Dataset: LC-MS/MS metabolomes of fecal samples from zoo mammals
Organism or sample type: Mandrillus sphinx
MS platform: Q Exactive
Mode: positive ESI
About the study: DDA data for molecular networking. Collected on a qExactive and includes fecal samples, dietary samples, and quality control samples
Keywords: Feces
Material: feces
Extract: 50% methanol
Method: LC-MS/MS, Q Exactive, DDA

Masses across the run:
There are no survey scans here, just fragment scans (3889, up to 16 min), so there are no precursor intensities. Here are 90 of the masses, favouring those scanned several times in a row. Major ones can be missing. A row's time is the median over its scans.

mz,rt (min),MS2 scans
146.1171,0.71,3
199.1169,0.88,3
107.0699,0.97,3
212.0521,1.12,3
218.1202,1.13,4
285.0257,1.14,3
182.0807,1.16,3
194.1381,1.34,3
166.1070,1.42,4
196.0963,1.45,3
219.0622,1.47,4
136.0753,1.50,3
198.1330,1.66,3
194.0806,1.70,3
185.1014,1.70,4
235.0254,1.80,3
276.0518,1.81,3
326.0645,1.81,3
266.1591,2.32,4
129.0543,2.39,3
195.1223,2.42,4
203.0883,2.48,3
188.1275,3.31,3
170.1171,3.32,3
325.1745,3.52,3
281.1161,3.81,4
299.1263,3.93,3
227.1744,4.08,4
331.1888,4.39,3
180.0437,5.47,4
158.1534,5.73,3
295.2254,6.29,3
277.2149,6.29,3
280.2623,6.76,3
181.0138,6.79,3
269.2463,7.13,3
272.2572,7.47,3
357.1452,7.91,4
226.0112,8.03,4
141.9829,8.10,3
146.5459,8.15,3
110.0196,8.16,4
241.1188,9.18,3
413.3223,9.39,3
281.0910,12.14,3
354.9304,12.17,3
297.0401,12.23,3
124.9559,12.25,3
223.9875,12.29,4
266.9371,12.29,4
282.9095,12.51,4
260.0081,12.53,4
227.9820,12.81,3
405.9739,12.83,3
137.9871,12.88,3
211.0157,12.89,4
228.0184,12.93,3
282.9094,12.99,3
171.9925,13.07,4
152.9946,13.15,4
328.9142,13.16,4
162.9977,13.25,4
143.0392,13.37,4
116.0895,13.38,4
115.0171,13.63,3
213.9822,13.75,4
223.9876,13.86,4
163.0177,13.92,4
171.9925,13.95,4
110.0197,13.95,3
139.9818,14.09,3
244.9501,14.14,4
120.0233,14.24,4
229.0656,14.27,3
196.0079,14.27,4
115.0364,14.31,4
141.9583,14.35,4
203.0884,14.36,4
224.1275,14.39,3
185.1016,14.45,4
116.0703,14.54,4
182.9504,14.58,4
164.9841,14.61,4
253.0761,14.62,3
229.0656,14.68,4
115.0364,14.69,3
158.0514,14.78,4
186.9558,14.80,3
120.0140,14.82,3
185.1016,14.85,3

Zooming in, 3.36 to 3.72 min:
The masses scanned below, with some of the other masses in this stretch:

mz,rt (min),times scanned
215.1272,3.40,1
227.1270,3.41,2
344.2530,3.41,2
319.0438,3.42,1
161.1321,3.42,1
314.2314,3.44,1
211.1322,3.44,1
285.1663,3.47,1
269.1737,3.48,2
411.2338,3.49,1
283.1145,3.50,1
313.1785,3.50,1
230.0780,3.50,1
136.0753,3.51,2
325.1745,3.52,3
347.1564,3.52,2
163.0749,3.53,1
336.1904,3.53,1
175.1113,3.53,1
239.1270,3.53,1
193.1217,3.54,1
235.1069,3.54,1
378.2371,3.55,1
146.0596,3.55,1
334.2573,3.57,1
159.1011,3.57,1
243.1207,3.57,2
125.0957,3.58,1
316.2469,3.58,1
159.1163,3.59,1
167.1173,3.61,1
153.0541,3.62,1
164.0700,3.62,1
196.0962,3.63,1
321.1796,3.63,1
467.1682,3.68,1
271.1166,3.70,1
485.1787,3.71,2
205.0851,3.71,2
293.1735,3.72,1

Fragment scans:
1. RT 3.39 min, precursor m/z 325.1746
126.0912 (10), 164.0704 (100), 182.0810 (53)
Ion formula probably C16H25N2O5+. Another ion of the same compound would help confirm this.
Peak assignments: m/z 182.0810 C9H12NO3+ (C7H13NO2 lost) | m/z 164.0704 C9H10NO2+ (C7H15NO3 lost) | m/z 126.0912 C7H12NO+ (C9H13NO4 lost)

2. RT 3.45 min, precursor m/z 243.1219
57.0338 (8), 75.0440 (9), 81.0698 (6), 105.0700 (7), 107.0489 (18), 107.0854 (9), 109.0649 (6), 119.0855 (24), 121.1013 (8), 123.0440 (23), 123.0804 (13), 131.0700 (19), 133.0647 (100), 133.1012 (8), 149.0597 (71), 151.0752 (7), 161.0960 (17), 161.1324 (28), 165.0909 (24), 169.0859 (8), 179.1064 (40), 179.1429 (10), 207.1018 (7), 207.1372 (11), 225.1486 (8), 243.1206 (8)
C12H19O5+; most likely C12H18O5 as [M+H]+. No structure assigned.
Ranked candidates for C12H18O5 [M+H]+: OCC(O)COCC(O)COc1ccccc1 (in silico) 0.12 | something else 0.88
Peak assignments: m/z 243.1206 C12H19O5+ precursor | m/z 207.1018 C12H15O3+ (2 H2O lost) | m/z 179.1064 C11H15O2+ (CH2O2 + H2O lost) | m/z 169.0859 C9H13O3+ (C3H6O2 lost) | m/z 165.0909 C10H13O2+ (C2H6O3 lost) | m/z 161.0960 C11H13O+ | m/z 151.0752 C9H11O2+ (C3H8O3 lost) | m/z 149.0597 C9H9O2+ | m/z 133.1012 C10H13+ (C2H6O5 lost) | m/z 133.0647 C9H9O+ | m/z 131.0700 C6H11O3+ (C6H8O2 lost) | m/z 123.0804 C8H11O+ (C4H8O4 lost) | m/z 123.0440 C7H7O2+ (C5H12O3 lost) | m/z 121.1013 C9H13+ (C3H6O5 lost) | m/z 119.0855 C9H11+ (C3H8O5 lost) | m/z 109.0649 C7H9O+ (C5H10O4 lost) | m/z 107.0854 C8H11+ (C4H8O5 lost) | m/z 107.0489 C7H7O+ (C5H12O4 lost) | m/z 105.0700 C8H9+ (C4H10O5 lost) | m/z 81.0698 C6H9+ (C6H10O5 lost) | m/z 75.0440 C3H7O2+ (C9H12O3 lost) | m/z 57.0338 C3H5O+ (C9H14O4 lost)

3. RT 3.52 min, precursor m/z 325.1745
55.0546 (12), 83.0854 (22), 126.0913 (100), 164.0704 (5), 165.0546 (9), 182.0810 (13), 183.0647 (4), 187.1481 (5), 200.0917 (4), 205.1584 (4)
Ion formula probably C16H25N2O5+.
Peak assignments: m/z 205.1584 C14H21O+ (C2H4N2O4 lost) | m/z 200.0917 C9H14NO4+ (C7H11NO lost) | m/z 187.1481 C14H19+ (C2H6N2O5 lost) | m/z 183.0647 C9H11O4+ (C7H14N2O lost) | m/z 182.0810 C9H12NO3+ (C7H13NO2 lost) | m/z 165.0546 C9H9O3+ (C7H16N2O2 lost) | m/z 164.0704 C9H10NO2+ (C7H15NO3 lost) | m/z 126.0913 C7H12NO+ (C9H13NO4 lost) | m/z 83.0854 C6H11+ | m/z 55.0546 C4H7+

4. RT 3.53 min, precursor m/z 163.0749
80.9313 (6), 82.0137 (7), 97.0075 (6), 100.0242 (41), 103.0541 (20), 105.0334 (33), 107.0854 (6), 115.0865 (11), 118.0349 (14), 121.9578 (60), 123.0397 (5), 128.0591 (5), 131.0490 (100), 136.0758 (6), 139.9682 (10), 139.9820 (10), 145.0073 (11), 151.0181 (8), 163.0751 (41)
Ion formula probably C10H11O2+.

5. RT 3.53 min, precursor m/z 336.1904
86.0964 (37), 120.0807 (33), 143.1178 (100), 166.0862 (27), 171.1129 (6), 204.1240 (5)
C17H26N3O4+; most likely C17H25N3O4 as [M+H]+. No structure assigned.
Ranked candidates for C17H25N3O4 [M+H]+: Gly-Ile-Phe, CCC(C)C(NC(=O)CN)C(=O)NC(Cc1ccccc1)C(=O)O 0.22 | Gly-Leu-Phe, CC(C)CC(NC(=O)CN)C(=O)NC(Cc1ccccc1)C(=O)O 0.19 | something else 0.59
Peak assignments: m/z 171.1129 C8H15N2O2+ (C9H11NO2 lost) | m/z 166.0862 C9H12NO2+ (C8H14N2O2 lost) | m/z 143.1178 C7H15N2O+ (C10H11NO3 lost) | m/z 120.0807 C8H10N+ | m/z 86.0964 C5H12N+

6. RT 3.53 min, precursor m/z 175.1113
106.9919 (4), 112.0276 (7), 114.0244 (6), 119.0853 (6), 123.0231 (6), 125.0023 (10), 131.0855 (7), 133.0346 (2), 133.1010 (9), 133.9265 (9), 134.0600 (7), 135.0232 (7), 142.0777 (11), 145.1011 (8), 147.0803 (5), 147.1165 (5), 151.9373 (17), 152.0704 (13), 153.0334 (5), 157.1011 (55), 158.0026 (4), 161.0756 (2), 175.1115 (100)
Ion formula probably C12H15O+.
Peak assignments: m/z 175.1115 C12H15O+ precursor | m/z 157.1011 C12H13+ (H2O lost) | m/z 147.1165 C11H15+ (CO lost) | m/z 147.0803 C10H11O+ (C2H4 lost) | m/z 145.1011 C11H13+ (CH2O lost) | m/z 142.0777 C11H10+• | m/z 133.1010 C10H13+ (C2H2O lost) | m/z 131.0855 C10H11+ (C2H4O lost) | m/z 119.0853 C9H11+ (C3H4O lost)

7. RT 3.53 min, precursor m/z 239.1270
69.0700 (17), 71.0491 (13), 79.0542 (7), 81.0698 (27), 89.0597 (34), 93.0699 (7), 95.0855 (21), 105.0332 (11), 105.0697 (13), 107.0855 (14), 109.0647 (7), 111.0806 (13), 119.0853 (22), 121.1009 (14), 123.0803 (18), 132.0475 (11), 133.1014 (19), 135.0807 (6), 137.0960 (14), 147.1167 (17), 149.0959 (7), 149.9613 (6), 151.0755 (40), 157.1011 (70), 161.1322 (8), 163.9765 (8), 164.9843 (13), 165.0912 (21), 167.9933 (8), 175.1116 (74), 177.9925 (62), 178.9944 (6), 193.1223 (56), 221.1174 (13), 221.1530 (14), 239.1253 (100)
Mass differences fit H2O to 221.1174, CH2O2 to 193.1223, CH2O2 + H2O to 175.1116, C5H8O4 to 107.0855. By mass alone: 165.0912 C10H13O2+, 161.1322 C12H17+, 151.0755 C9H11O2+, 149.0959 C10H13O+, 147.1167 C11H15+, 137.0960 C9H13O+, 135.0807 C9H11O+, 133.1014 C10H13+, 123.0803 C8H11O+, 121.1009 C9H13+, 119.0853 C9H11+, 111.0806 C7H11O+, 109.0647 C7H9O+, 107.0855 C8H11+, 105.0697 C8H9+, 95.0855 C7H11+, 93.0699 C7H9+, 89.0597 C4H9O2+, 81.0698 C6H9+, 79.0542 C6H7+, 71.0491 C4H7O+, 69.0700 C5H9+. Possible markers: 89.0597 (polyethylene glycol unit). No confident formula. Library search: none.

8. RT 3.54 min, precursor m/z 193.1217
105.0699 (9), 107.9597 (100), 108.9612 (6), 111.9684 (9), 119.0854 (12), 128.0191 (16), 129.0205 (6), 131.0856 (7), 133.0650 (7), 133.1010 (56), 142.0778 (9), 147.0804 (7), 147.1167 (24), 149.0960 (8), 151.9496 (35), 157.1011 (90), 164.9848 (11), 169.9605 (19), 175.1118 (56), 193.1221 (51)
Ion formula C12H17O2+; adduct and structure open.
Peak assignments: m/z 193.1221 C12H17O2+ precursor | m/z 175.1118 C12H15O+ (H2O lost) | m/z 157.1011 C12H13+ (2 H2O lost) | m/z 149.0960 C10H13O+ (C2H4O lost) | m/z 147.1167 C11H15+ (CH2O2 lost) | m/z 147.0804 C10H11O+ (C2H6O lost) | m/z 133.1010 C10H13+ (C2H4O2 lost) | m/z 133.0650 C9H9O+ (C3H8O lost) | m/z 131.0856 C10H11+ (C2H6O2 lost) | m/z 119.0854 C9H11+ (C3H6O2 lost) | m/z 105.0699 C8H9+ (C4H8O2 lost)

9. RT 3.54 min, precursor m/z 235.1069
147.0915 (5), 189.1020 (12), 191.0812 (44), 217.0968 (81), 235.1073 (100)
Tentatively 4-(2-hydroxyethyl)-6,7-dimethyl-1H-quinoxaline-2,3-dione, Cc1cc2[nH]c(=O)c(=O)n(CCO)c2cc1C (C12H14N2O3, [M+H]+).
Ranked candidates for C12H14N2O3 [M+H]+: 4-(2-hydroxyethyl)-6,7-dimethyl-1H-quinoxaline-2,3-dione, Cc1cc2[nH]c(=O)c(=O)n(CCO)c2cc1C 0.56 | something else 0.44
Peak assignments: m/z 235.1073 C12H15N2O3+ precursor | m/z 217.0968 C12H13N2O2+ (H2O lost) | m/z 191.0812 C10H11N2O2+ (C2H4O lost) | m/z 189.1020 C11H13N2O+ (CH2O2 lost) | m/z 147.0915 C9H11N2+ (C3H4O3 lost)

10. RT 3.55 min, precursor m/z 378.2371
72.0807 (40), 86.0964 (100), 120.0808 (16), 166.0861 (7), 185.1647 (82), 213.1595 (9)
C20H32N3O4+; most likely C20H31N3O4 as [M+H]+. No structure assigned. Likely class: Polypeptides.
Ranked candidates for C20H31N3O4 [M+H]+: Val-Leu-Phe, CC(C)CC(NC(=O)C(N)C(C)C)C(=O)NC(Cc1ccccc1)C(=O)O 0.19 | Val-Ile-Phe, CCC(C)C(NC(=O)C(N)C(C)C)C(=O)NC(Cc1ccccc1)C(=O)O 0.08 | something else 0.73
Peak assignments: m/z 213.1595 C11H21N2O2+ (C9H11NO2 lost) | m/z 185.1647 C10H21N2O+ (C10H11NO3 lost) | m/z 166.0861 C9H12NO2+ | m/z 120.0808 C8H10N+ | m/z 86.0964 C5H12N+ | m/z 72.0807 C4H10N+

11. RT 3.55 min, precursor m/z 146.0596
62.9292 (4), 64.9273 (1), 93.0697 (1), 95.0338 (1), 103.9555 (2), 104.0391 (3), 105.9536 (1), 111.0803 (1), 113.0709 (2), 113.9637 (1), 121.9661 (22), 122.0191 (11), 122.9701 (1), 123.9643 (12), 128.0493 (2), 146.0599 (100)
Ion formula C9H8NO+; adduct and structure open. May be an in-source fragment.

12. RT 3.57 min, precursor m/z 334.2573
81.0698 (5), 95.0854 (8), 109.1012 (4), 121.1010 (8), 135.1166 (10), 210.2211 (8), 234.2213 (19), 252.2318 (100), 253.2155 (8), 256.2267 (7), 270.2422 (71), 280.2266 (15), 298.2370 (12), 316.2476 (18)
C17H36NO5+; most likely C17H35NO5 as [M+H]+. No structure assigned.
Ranked candidates for C17H35NO5 [M+H]+: NC(CCCCCCCCCCCCC(O)C(O)CO)C(=O)O (in silico) 0.14 | 17-amino-1,2,3,5-tetrahydroxyheptadecan-4-one, NCCCCCCCCCCCCC(O)C(=O)C(O)C(O)CO 0.05 | something else 0.81
Peak assignments: m/z 316.2476 C17H34NO4+ (H2O lost) | m/z 298.2370 C17H32NO3+ (2 H2O lost) | m/z 280.2266 C17H30NO2+ (3 H2O lost) | m/z 270.2422 C16H32NO2+ (CH2O2 + H2O lost) | m/z 256.2267 C15H30NO2+ (C2H6O3 lost) | m/z 253.2155 C16H29O2+ | m/z 252.2318 C16H30NO+ | m/z 234.2213 C16H28N+ | m/z 210.2211 C14H28N+ (C3H8O5 lost) | m/z 135.1166 C10H15+ | m/z 121.1010 C9H13+ | m/z 109.1012 C8H13+ | m/z 95.0854 C7H11+ | m/z 81.0698 C6H9+

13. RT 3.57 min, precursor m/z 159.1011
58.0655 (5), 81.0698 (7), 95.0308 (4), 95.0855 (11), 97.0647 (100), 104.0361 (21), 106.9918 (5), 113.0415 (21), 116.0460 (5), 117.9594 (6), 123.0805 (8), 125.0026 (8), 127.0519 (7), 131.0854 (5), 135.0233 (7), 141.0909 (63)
C8H15O3+; most likely C8H14O3 as [M+H]+. No structure assigned.
Peak assignments: m/z 141.0909 C8H13O2+ (H2O lost) | m/z 123.0805 C8H11O+ (2 H2O lost) | m/z 97.0647 C6H9O+ (C2H6O2 lost) | m/z 95.0855 C7H11+ (CH2O2 + H2O lost) | m/z 81.0698 C6H9+ (C2H6O3 lost)

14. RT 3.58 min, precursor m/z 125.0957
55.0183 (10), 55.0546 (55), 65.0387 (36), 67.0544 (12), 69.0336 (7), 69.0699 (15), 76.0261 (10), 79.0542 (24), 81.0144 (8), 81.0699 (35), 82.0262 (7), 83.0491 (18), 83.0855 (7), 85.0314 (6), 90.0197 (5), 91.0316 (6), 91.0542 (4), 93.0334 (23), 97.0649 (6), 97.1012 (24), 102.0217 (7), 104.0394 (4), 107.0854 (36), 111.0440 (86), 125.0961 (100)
Ion formula C8H13O+; adduct and structure open.
Peak assignments: m/z 125.0961 C8H13O+ precursor | m/z 107.0854 C8H11+ (H2O lost) | m/z 97.1012 C7H13+ (CO lost) | m/z 97.0649 C6H9O+ (C2H4 lost) | m/z 91.0542 C7H7+ | m/z 83.0855 C6H11+ (C2H2O lost) | m/z 83.0491 C5H7O+ (C3H6 lost) | m/z 81.0699 C6H9+ (C2H4O lost) | m/z 79.0542 C6H7+ (C2H6O lost) | m/z 69.0699 C5H9+ (C3H4O lost) | m/z 69.0336 C4H5O+ (C4H8 lost) | m/z 67.0544 C5H7+ (C3H6O lost) | m/z 65.0387 C5H5+ (C3H8O lost) | m/z 55.0546 C4H7+ (C4H6O lost) | m/z 55.0183 C3H3O+ (C5H10 lost)

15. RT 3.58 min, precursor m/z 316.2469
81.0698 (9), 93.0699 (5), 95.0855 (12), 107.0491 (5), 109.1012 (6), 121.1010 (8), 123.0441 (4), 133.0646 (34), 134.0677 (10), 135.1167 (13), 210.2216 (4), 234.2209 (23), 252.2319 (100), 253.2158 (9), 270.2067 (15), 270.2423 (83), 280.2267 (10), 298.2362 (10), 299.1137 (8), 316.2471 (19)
Comes out with scan 12, and together they fit one molecule, C17H35NO5, as [M+H]+ there and [M+H-H2O]+ here. The ion is then C17H34NO4+.
Peak assignments: m/z 316.2471 C17H34NO4+ precursor | m/z 280.2267 C17H30NO2+ (2 H2O lost) | m/z 270.2423 C16H32NO2+ (CH2O2 lost) | m/z 270.2067 C15H28NO3+ (C2H6O lost) | m/z 253.2158 C16H29O2+ (CH5NO2 lost) | m/z 252.2319 C16H30NO+ (CH2O2 + H2O lost) | m/z 234.2209 C16H28N+ | m/z 210.2216 C14H28N+ (C3H6O4 lost) | m/z 135.1167 C10H15+ | m/z 133.0646 C9H9O+ | m/z 123.0441 C7H7O2+ | m/z 121.1010 C9H13+ | m/z 109.1012 C8H13+ | m/z 107.0491 C7H7O+ | m/z 95.0855 C7H11+ | m/z 93.0699 C7H9+ | m/z 81.0698 C6H9+

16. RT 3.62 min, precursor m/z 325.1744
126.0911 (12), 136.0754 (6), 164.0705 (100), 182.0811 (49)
Ion formula probably C16H25N2O5+. Another ion of the same compound would help confirm this.
Peak assignments: m/z 182.0811 C9H12NO3+ (C7H13NO2 lost) | m/z 164.0705 C9H10NO2+ (C7H15NO3 lost) | m/z 136.0754 C8H10NO+ (C8H15NO4 lost) | m/z 126.0911 C7H12NO+ (C9H13NO4 lost)

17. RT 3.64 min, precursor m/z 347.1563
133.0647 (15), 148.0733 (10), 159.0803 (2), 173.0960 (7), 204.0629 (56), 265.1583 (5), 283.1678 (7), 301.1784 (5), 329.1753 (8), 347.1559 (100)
Ion formula probably C16H24N2NaO5+.
Peak assignments: m/z 347.1559 C16H24N2NaO5+ precursor | m/z 204.0629 C9H11NNaO3+ (C7H13NO2 lost) | m/z 173.0960 C12H13O+ (C4H11N2NaO4 lost) | m/z 159.0803 C11H11O+ (C5H13N2NaO4 lost) | m/z 148.0733 C7H11NNaO+ (C9H13NO4 lost) | m/z 133.0647 C9H9O+

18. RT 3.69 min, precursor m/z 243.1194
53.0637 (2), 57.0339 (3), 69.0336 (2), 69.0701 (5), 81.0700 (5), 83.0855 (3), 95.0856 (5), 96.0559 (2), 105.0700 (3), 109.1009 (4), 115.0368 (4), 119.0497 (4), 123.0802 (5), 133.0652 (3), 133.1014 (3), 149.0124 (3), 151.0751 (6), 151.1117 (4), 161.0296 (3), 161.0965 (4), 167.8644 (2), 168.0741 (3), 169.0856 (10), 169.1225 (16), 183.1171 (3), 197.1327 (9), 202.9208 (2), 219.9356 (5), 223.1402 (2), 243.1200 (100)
By mass alone: 133.1014 C10H13+, 105.0700 C8H9+, 96.0559 C4H6N3+, 83.0855 C6H11+, 81.0700 C6H9+, 69.0701 C5H9+, 57.0339 C3H5O+. No confident formula. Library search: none.

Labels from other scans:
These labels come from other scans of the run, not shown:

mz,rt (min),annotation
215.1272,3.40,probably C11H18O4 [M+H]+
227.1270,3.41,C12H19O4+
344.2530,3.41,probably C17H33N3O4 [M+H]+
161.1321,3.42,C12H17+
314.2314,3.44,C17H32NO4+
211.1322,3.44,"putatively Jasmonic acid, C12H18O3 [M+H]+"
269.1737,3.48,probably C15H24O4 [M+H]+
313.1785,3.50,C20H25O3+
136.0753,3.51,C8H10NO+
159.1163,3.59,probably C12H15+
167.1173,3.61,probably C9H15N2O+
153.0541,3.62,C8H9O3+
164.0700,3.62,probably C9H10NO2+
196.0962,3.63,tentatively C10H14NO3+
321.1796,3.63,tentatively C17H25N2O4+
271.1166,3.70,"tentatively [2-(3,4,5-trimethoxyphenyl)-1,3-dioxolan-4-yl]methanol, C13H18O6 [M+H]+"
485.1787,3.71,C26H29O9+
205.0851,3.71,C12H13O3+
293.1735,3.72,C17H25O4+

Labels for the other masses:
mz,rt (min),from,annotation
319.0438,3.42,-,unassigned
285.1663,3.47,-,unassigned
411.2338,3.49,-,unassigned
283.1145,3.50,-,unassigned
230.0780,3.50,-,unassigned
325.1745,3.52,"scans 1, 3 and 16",tentatively C16H25N2O5+
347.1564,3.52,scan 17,tentatively C16H24N2NaO5+
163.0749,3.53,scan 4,tentatively C10H11O2+
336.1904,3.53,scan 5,probably C17H25N3O4 [M+H]+
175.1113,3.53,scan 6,tentatively C12H15O+
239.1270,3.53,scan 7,unassigned
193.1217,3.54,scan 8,C12H17O2+
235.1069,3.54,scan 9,"tentatively 4-(2-hydroxyethyl)-6,7-dimethyl-1H-quinoxaline-2,3-dione, C12H14N2O3 [M+H]+"
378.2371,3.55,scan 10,probably C20H31N3O4 [M+H]+
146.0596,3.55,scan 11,probably C9H8NO+
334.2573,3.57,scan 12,probably C17H35NO5 [M+H]+
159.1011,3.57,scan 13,probably C8H14O3 [M+H]+
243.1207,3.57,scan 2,probably C12H18O5 [M+H]+
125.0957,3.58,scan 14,C8H13O+
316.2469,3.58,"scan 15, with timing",probably [M+H-H2O]+ of the molecule that gives 334.2573 (C17H35NO5)
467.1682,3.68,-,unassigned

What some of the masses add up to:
- At 3.57 min, 2 masses probably come from one molecule, C17H35NO5: 334.2573 [M+H]+ and 316.2469 [M+H-H2O]+.